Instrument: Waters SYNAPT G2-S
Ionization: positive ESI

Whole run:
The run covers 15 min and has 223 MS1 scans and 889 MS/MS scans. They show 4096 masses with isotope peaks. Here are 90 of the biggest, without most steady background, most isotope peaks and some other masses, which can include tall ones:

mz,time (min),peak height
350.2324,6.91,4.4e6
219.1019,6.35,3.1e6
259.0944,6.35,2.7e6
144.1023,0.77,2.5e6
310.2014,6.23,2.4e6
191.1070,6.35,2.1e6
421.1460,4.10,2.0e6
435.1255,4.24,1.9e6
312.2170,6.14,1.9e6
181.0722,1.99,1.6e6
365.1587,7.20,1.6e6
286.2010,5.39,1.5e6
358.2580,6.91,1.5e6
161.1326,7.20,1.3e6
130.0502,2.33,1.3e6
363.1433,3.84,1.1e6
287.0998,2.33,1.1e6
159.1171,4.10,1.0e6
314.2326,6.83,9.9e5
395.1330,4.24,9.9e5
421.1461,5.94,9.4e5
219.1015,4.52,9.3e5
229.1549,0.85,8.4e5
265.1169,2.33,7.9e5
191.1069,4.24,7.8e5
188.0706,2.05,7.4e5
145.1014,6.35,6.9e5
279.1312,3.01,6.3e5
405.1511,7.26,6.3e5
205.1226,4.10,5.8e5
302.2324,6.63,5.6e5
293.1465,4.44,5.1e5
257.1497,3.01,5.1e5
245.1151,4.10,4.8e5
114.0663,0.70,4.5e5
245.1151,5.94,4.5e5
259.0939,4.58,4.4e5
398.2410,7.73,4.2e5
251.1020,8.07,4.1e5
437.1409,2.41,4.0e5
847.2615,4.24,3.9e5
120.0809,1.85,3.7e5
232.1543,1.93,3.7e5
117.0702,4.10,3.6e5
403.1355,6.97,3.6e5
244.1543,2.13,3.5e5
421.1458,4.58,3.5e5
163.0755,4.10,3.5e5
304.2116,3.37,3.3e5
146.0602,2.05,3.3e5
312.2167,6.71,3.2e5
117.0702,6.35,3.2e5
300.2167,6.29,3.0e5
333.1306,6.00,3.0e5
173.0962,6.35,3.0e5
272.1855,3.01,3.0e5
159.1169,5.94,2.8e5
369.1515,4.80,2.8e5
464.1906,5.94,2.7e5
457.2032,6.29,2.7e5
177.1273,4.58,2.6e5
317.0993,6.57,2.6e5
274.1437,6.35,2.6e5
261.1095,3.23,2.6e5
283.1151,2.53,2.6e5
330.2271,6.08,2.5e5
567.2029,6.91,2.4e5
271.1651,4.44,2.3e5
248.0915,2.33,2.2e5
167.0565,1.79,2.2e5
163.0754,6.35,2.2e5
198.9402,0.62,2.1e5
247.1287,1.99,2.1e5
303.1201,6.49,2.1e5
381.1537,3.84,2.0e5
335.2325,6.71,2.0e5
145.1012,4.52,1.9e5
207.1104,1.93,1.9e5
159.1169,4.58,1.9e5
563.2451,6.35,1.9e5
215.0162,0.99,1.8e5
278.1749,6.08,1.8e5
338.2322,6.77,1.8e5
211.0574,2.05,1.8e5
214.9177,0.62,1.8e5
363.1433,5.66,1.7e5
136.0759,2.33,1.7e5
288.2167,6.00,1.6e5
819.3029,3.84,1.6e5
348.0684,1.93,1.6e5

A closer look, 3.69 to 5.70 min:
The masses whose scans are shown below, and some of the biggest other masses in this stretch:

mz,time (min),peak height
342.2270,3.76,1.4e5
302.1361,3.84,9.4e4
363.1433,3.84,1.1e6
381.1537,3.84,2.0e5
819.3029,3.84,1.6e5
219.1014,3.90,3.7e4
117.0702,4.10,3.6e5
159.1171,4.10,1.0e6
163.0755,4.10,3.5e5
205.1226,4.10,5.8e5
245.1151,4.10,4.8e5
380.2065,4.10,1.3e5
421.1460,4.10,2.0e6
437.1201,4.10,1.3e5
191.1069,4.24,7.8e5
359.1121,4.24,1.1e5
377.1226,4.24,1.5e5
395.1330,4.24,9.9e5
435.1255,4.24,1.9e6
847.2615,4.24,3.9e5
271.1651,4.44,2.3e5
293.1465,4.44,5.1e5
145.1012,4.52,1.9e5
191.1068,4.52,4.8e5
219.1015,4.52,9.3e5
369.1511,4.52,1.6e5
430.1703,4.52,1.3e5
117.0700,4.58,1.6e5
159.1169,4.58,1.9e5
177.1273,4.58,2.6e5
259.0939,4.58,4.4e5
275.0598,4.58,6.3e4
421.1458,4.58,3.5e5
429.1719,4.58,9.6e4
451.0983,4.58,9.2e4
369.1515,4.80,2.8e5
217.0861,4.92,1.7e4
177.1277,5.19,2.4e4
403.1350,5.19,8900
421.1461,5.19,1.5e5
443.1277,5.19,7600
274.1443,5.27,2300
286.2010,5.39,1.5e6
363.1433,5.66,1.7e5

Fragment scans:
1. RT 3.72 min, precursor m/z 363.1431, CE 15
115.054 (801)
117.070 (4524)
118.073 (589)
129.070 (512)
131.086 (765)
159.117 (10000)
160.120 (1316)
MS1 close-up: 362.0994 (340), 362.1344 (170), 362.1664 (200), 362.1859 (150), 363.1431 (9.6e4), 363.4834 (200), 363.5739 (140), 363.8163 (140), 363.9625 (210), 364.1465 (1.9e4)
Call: The ion is C19H23O7+.
Peak formulas, by exact mass:
- 159.117 = C12H15+
- 131.086 = C10H11+
- 129.070 = C10H9+
- 117.070 = C9H9+
- 115.054 = C9H7+

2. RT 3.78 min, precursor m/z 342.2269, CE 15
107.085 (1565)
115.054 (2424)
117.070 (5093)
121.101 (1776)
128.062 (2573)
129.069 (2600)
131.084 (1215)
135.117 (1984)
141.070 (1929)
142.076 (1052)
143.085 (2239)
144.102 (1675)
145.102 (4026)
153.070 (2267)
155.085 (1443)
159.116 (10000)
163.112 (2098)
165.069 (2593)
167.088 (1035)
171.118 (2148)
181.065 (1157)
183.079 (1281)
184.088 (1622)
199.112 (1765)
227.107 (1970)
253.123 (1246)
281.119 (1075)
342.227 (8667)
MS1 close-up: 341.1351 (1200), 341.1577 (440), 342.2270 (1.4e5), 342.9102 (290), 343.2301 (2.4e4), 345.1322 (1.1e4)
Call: The ion is C18H32NO5+.
Peak formulas, by exact mass:
- 342.227 = C18H32NO5+ (precursor)
- 183.079 = C13H11O+
- 181.065 = C13H9O+
- 171.118 = C13H15+
- 165.069 = C13H9+
- 163.112 = C11H15O+
- 159.116 = C12H15+
- 155.085 = C12H11+
- 153.070 = C12H9+
- 145.102 = C11H13+
- 144.102 = C7H14NO2+
- 143.085 = C11H11+
- 141.070 = C11H9+
- 135.117 = C10H15+
- 131.084 = C10H11+
- 129.069 = C10H9+
- 121.101 = C9H13+
- 117.070 = C9H9+
- 115.054 = C9H7+
- 107.085 = C8H11+

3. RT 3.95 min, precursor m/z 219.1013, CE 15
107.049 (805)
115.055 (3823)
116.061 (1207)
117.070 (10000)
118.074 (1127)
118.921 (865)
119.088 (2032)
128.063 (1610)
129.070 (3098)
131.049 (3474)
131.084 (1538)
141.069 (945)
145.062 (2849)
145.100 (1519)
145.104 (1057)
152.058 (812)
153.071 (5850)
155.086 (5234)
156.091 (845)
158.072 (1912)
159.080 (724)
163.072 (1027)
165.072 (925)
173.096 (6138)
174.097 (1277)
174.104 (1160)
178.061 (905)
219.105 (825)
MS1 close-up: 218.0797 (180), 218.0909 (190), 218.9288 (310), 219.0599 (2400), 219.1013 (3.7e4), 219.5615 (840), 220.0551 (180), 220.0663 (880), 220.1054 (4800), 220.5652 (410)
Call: The ion is C13H15O3+.
Peak formulas, by exact mass:
- 173.096 = C12H13O+
- 159.080 = C11H11O+
- 155.086 = C12H11+
- 153.071 = C12H9+
- 141.069 = C11H9+
- 131.084 = C10H11+
- 131.049 = C9H7O+
- 129.070 = C10H9+
- 117.070 = C9H9+
- 115.055 = C9H7+
- 107.049 = C7H7O+

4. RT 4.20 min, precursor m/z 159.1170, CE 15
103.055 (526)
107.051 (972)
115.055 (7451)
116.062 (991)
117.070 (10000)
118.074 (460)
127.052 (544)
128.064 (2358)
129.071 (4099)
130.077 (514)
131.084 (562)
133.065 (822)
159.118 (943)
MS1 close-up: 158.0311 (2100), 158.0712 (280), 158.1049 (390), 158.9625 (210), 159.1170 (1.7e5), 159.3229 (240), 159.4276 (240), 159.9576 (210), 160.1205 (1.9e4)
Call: The ion is C12H15+.
Peak formulas, by exact mass:
- 159.118 = C12H15+ (precursor)
- 131.084 = C10H11+
- 129.071 = C10H9+
- 117.070 = C9H9+
- 115.055 = C9H7+
- 103.055 = C8H7+

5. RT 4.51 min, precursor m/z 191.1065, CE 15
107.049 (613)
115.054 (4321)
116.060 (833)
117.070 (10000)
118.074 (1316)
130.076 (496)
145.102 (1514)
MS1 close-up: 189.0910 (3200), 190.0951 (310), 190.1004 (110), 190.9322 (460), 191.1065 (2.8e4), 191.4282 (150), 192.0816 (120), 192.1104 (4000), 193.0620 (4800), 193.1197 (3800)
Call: The ion is C12H15O2+.
Peak formulas, by exact mass:
- 145.102 = C11H13+
- 117.070 = C9H9+
- 115.054 = C9H7+
- 107.049 = C7H7O+

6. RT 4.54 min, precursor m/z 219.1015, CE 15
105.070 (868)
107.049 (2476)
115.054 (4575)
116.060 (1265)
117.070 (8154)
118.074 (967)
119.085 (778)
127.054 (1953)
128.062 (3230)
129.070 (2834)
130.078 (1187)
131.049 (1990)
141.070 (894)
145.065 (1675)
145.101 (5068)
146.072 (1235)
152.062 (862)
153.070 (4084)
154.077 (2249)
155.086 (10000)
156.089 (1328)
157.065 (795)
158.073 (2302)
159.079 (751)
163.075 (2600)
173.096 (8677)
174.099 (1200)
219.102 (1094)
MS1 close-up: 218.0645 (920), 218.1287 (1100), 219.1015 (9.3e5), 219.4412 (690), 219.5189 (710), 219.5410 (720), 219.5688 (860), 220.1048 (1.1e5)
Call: The ion is C13H15O3+.
Peak formulas, by exact mass:
- 219.102 = C13H15O3+ (precursor)
- 173.096 = C12H13O+
- 163.075 = C10H11O2+
- 159.079 = C11H11O+
- 157.065 = C11H9O+
- 155.086 = C12H11+
- 153.070 = C12H9+
- 145.101 = C11H13+
- 145.065 = C10H9O+
- 141.070 = C11H9+
- 131.049 = C9H7O+
- 129.070 = C10H9+
- 127.054 = C10H7+
- 119.085 = C9H11+
- 117.070 = C9H9+
- 115.054 = C9H7+
- 107.049 = C7H7O+
- 105.070 = C8H9+

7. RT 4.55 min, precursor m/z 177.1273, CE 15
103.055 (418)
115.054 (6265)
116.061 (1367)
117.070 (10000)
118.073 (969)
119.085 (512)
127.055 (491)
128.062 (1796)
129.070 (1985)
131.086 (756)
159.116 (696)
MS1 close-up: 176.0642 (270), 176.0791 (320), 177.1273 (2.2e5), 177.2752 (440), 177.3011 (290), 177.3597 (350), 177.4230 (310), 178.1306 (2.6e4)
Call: The ion is C12H17O+.
Peak formulas, by exact mass:
- 159.116 = C12H15+
- 131.086 = C10H11+
- 129.070 = C10H9+
- 119.085 = C9H11+
- 117.070 = C9H9+
- 115.054 = C9H7+
- 103.055 = C8H7+

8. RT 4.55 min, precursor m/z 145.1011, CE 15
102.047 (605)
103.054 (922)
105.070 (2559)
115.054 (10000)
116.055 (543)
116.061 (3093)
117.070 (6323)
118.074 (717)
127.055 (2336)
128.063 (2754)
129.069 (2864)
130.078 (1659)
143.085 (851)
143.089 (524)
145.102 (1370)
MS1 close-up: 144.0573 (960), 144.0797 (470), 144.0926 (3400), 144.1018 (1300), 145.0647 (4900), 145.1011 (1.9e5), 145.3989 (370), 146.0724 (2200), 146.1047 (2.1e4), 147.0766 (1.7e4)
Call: Elutes with scan 5, whose fragments include this mass, so it may be a piece broken off in the ion source. Without that clue: The ion is C11H13+.
Peak formulas, by exact mass:
- 145.102 = C11H13+ (precursor)
- 129.069 = C10H9+
- 117.070 = C9H9+
- 115.054 = C9H7+
- 105.070 = C8H9+
- 103.054 = C8H7+

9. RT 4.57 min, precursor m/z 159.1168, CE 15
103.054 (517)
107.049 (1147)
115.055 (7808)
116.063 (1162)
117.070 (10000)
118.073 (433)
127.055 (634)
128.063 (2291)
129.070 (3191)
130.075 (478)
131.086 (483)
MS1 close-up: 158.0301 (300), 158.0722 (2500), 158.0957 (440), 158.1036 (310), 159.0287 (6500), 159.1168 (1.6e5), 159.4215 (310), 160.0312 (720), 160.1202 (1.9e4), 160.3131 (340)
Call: The ion is C12H15+.
Peak formulas, by exact mass:
- 131.086 = C10H11+
- 129.070 = C10H9+
- 117.070 = C9H9+
- 115.055 = C9H7+
- 103.054 = C8H7+

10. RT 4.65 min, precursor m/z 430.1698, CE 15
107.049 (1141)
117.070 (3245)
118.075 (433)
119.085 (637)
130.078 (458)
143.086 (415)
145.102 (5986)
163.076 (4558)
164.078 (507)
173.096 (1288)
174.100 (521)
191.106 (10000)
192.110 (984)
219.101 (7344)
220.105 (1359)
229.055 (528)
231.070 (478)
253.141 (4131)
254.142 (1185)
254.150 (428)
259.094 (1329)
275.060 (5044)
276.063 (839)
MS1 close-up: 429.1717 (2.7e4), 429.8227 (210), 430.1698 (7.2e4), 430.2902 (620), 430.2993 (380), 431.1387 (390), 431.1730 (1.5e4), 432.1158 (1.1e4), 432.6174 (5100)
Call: Likely formula C19H24O10 ([M+NH4]+, ion C19H28NO10+).
Peak formulas, by exact mass:
- 231.070 = C6H15O9+
- 229.055 = C6H13O9+
- 219.101 = C13H15O3+
- 191.106 = C12H15O2+
- 173.096 = C12H13O+
- 163.076 = C10H11O2+
- 145.102 = C11H13+
- 143.086 = C11H11+
- 119.085 = C9H11+
- 117.070 = C9H9+
- 107.049 = C7H7O+

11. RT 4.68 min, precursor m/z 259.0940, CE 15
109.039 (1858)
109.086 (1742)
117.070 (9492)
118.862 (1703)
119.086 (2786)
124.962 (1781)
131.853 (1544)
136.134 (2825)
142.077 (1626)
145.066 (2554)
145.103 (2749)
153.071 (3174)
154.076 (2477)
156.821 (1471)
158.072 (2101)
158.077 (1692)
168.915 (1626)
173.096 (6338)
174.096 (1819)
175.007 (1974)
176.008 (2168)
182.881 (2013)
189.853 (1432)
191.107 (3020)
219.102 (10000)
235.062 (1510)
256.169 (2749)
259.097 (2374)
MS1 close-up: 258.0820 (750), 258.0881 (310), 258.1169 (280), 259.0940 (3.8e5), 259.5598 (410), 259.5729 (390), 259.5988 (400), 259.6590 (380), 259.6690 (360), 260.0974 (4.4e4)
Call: Ion formula probably C13H16NaO4+. This ion alone may not settle the call.
Peak formulas, by exact mass:
- 259.097 = C13H16NaO4+ (precursor)
- 219.102 = C13H15O3+
- 191.107 = C12H15O2+
- 173.096 = C12H13O+
- 153.071 = C12H9+
- 145.066 = C10H9O+
- 119.086 = C9H11+
- 117.070 = C9H9+

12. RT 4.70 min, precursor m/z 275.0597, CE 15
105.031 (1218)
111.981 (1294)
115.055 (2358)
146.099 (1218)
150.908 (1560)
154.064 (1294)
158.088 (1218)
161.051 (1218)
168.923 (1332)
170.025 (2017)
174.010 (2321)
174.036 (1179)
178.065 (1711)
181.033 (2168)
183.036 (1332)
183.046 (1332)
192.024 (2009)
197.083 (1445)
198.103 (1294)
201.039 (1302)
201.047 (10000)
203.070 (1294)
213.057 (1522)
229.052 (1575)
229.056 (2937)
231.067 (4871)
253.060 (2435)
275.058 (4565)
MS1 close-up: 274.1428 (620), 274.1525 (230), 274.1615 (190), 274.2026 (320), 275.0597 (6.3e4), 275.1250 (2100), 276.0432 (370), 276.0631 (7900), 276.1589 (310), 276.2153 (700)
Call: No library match. No confident formula. Losses from the precursor: CH2O2 to 229.056. Low-mass fragments fit 115.055 C9H7+.

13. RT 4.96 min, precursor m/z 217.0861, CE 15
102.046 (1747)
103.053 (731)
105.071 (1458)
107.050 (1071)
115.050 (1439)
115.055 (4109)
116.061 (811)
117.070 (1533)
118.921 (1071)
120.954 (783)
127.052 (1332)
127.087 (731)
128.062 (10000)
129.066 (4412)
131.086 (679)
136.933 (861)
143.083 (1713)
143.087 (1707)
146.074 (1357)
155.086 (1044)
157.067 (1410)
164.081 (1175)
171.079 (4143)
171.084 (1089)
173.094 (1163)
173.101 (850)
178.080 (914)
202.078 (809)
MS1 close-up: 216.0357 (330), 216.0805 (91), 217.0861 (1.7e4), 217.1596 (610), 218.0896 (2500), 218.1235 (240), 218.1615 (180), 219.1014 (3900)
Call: The ion is C13H13O3+.
Peak formulas, by exact mass:
- 171.079 = C12H11O+
- 155.086 = C12H11+
- 143.087 = C11H11+
- 131.086 = C10H11+
- 117.070 = C9H9+
- 115.055 = C9H7+
- 107.050 = C7H7O+
- 105.071 = C8H9+
- 103.053 = C8H7+

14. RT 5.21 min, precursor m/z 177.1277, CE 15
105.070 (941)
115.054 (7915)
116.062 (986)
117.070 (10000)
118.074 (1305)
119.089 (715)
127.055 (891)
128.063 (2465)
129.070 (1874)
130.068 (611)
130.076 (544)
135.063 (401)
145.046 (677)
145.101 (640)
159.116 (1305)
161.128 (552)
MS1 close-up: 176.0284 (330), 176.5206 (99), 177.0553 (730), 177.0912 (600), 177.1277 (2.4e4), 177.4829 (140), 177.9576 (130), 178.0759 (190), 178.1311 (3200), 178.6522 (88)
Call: The ion is C12H17O+.
Peak formulas, by exact mass:
- 159.116 = C12H15+
- 145.101 = C11H13+
- 129.070 = C10H9+
- 117.070 = C9H9+
- 115.054 = C9H7+
- 105.070 = C8H9+

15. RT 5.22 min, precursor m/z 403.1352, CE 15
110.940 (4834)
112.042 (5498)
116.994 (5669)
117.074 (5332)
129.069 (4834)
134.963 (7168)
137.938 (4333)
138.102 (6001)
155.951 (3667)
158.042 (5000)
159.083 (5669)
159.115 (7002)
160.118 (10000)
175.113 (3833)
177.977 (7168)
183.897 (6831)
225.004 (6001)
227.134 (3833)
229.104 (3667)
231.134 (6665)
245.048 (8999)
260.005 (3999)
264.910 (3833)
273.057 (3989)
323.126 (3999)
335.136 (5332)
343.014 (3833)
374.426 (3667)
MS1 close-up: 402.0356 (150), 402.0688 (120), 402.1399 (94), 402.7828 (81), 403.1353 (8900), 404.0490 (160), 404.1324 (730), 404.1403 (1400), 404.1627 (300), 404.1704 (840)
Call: Ion formula probably C19H24NaO8+. This ion alone may not settle the call. Much of the strong signal is not assigned to this ion.

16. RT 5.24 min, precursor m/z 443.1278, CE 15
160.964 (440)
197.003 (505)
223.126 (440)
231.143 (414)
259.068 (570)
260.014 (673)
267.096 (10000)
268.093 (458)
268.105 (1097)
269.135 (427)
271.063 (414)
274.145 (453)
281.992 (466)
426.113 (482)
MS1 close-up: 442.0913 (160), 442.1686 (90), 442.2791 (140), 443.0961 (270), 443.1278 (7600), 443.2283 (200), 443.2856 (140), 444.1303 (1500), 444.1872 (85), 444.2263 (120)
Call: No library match. No confident formula. Losses from the precursor: C6H8O6 to 267.096.

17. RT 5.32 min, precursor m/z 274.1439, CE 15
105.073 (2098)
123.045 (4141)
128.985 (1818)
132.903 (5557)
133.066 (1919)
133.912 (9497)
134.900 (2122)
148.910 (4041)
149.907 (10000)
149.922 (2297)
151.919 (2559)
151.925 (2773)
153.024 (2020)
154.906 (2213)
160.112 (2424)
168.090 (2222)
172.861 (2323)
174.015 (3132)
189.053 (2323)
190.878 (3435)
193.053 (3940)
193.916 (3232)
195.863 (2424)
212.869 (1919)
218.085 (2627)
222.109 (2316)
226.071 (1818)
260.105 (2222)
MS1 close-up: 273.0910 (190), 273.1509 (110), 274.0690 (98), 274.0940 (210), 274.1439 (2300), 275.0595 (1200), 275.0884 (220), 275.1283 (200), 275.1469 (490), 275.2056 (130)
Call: Ion formula probably C16H20NO3+. Possibly formed in the source. Much of the strong signal is not assigned to this ion.

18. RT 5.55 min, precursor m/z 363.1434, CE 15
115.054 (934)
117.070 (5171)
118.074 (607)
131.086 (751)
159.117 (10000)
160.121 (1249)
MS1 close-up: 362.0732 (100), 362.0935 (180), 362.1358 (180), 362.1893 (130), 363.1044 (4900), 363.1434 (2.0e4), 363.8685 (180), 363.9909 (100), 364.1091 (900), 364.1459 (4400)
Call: The ion is C19H23O7+.
Peak formulas, by exact mass:
- 159.117 = C12H15+
- 131.086 = C10H11+
- 117.070 = C9H9+
- 115.054 = C9H7+

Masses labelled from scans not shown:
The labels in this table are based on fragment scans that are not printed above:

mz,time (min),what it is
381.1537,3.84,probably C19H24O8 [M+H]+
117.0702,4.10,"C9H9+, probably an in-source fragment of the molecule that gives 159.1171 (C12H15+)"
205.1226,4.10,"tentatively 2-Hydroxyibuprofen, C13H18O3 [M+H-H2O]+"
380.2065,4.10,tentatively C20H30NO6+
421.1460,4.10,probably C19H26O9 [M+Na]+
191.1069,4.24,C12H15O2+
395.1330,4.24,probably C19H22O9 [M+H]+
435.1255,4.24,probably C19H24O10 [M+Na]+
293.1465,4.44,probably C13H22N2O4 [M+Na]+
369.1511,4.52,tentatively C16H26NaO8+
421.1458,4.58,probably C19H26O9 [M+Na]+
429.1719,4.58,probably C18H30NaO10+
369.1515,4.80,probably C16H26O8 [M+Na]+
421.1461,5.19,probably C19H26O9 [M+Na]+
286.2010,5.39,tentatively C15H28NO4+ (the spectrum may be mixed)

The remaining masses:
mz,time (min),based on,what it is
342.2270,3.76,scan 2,C18H32NO5+
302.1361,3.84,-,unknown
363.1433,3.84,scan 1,C19H23O7+
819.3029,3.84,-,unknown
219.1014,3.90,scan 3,C13H15O3+
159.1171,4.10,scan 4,C12H15+
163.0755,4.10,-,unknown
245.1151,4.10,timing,probably [M+Na]+ of the molecule that gives 205.1226 (tentatively 2-Hydroxyibuprofen)
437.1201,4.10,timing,probably [M+K]+ of the molecule that gives 421.1460 (C19H26O9)
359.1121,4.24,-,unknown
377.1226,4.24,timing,probably [M+H-H2O]+ of the molecule that gives 395.1330 (C19H22O9)
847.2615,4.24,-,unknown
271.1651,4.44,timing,probably [M+H]+ of the molecule that gives 293.1465 (C13H22N2O4)
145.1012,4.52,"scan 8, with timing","C11H13+, probably an in-source fragment of the molecule that gives 430.1703 (C19H24O10)"
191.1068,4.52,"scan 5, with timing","C12H15O2+, probably an in-source fragment of the molecule that gives 259.0939 (tentatively C13H16NaO4+)"
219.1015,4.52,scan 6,C13H15O3+
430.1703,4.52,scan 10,probably C19H24O10 [M+NH4]+
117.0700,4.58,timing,probably an in-source fragment of the molecule that gives 430.1703 (C19H24O10)
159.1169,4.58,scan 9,C12H15+
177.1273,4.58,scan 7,C12H17O+
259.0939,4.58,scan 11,tentatively C13H16NaO4+
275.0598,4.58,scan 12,unknown
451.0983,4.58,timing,probably [M+K]+ of the molecule that gives 430.1703 (C19H24O10)
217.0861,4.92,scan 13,C13H13O3+
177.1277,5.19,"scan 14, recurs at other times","C12H17O+ (perhaps background, or a peak's tail)"
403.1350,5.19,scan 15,tentatively C19H24NaO8+ (the spectrum may be mixed)
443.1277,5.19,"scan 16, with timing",probably [M+2Na-H]+ of the molecule that gives 421.1461 (C19H26O9)
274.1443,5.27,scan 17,tentatively C16H20NO3+ (the spectrum may be mixed)
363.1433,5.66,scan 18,C19H23O7+

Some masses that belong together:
- At 4.10 min, 2 masses probably come from one molecule, tentatively 2-Hydroxyibuprofen (C13H18O3): 205.1226 [M+H-H2O]+ and 245.1151 [M+Na]+.
- At 4.10 min, 2 masses probably come from one molecule, C19H26O9: 421.1460 [M+Na]+ and 437.1201 [M+K]+.
- At 4.24 min, 2 masses probably come from one molecule, C19H22O9: 395.1330 [M+H]+ and 377.1226 [M+H-H2O]+.
- At 4.44 min, 2 masses probably come from one molecule, C13H22N2O4: 293.1465 [M+Na]+ and 271.1651 [M+H]+.
- At 4.52 min, 4 masses probably come from one molecule, C19H24O10: 430.1703 [M+NH4]+, 451.0983 [M+K]+, 117.0700 fragment and 145.1012 fragment.
- At 5.19 min, 2 masses probably come from one molecule, C19H26O9: 421.1461 [M+Na]+ and 443.1277 [M+2Na-H]+.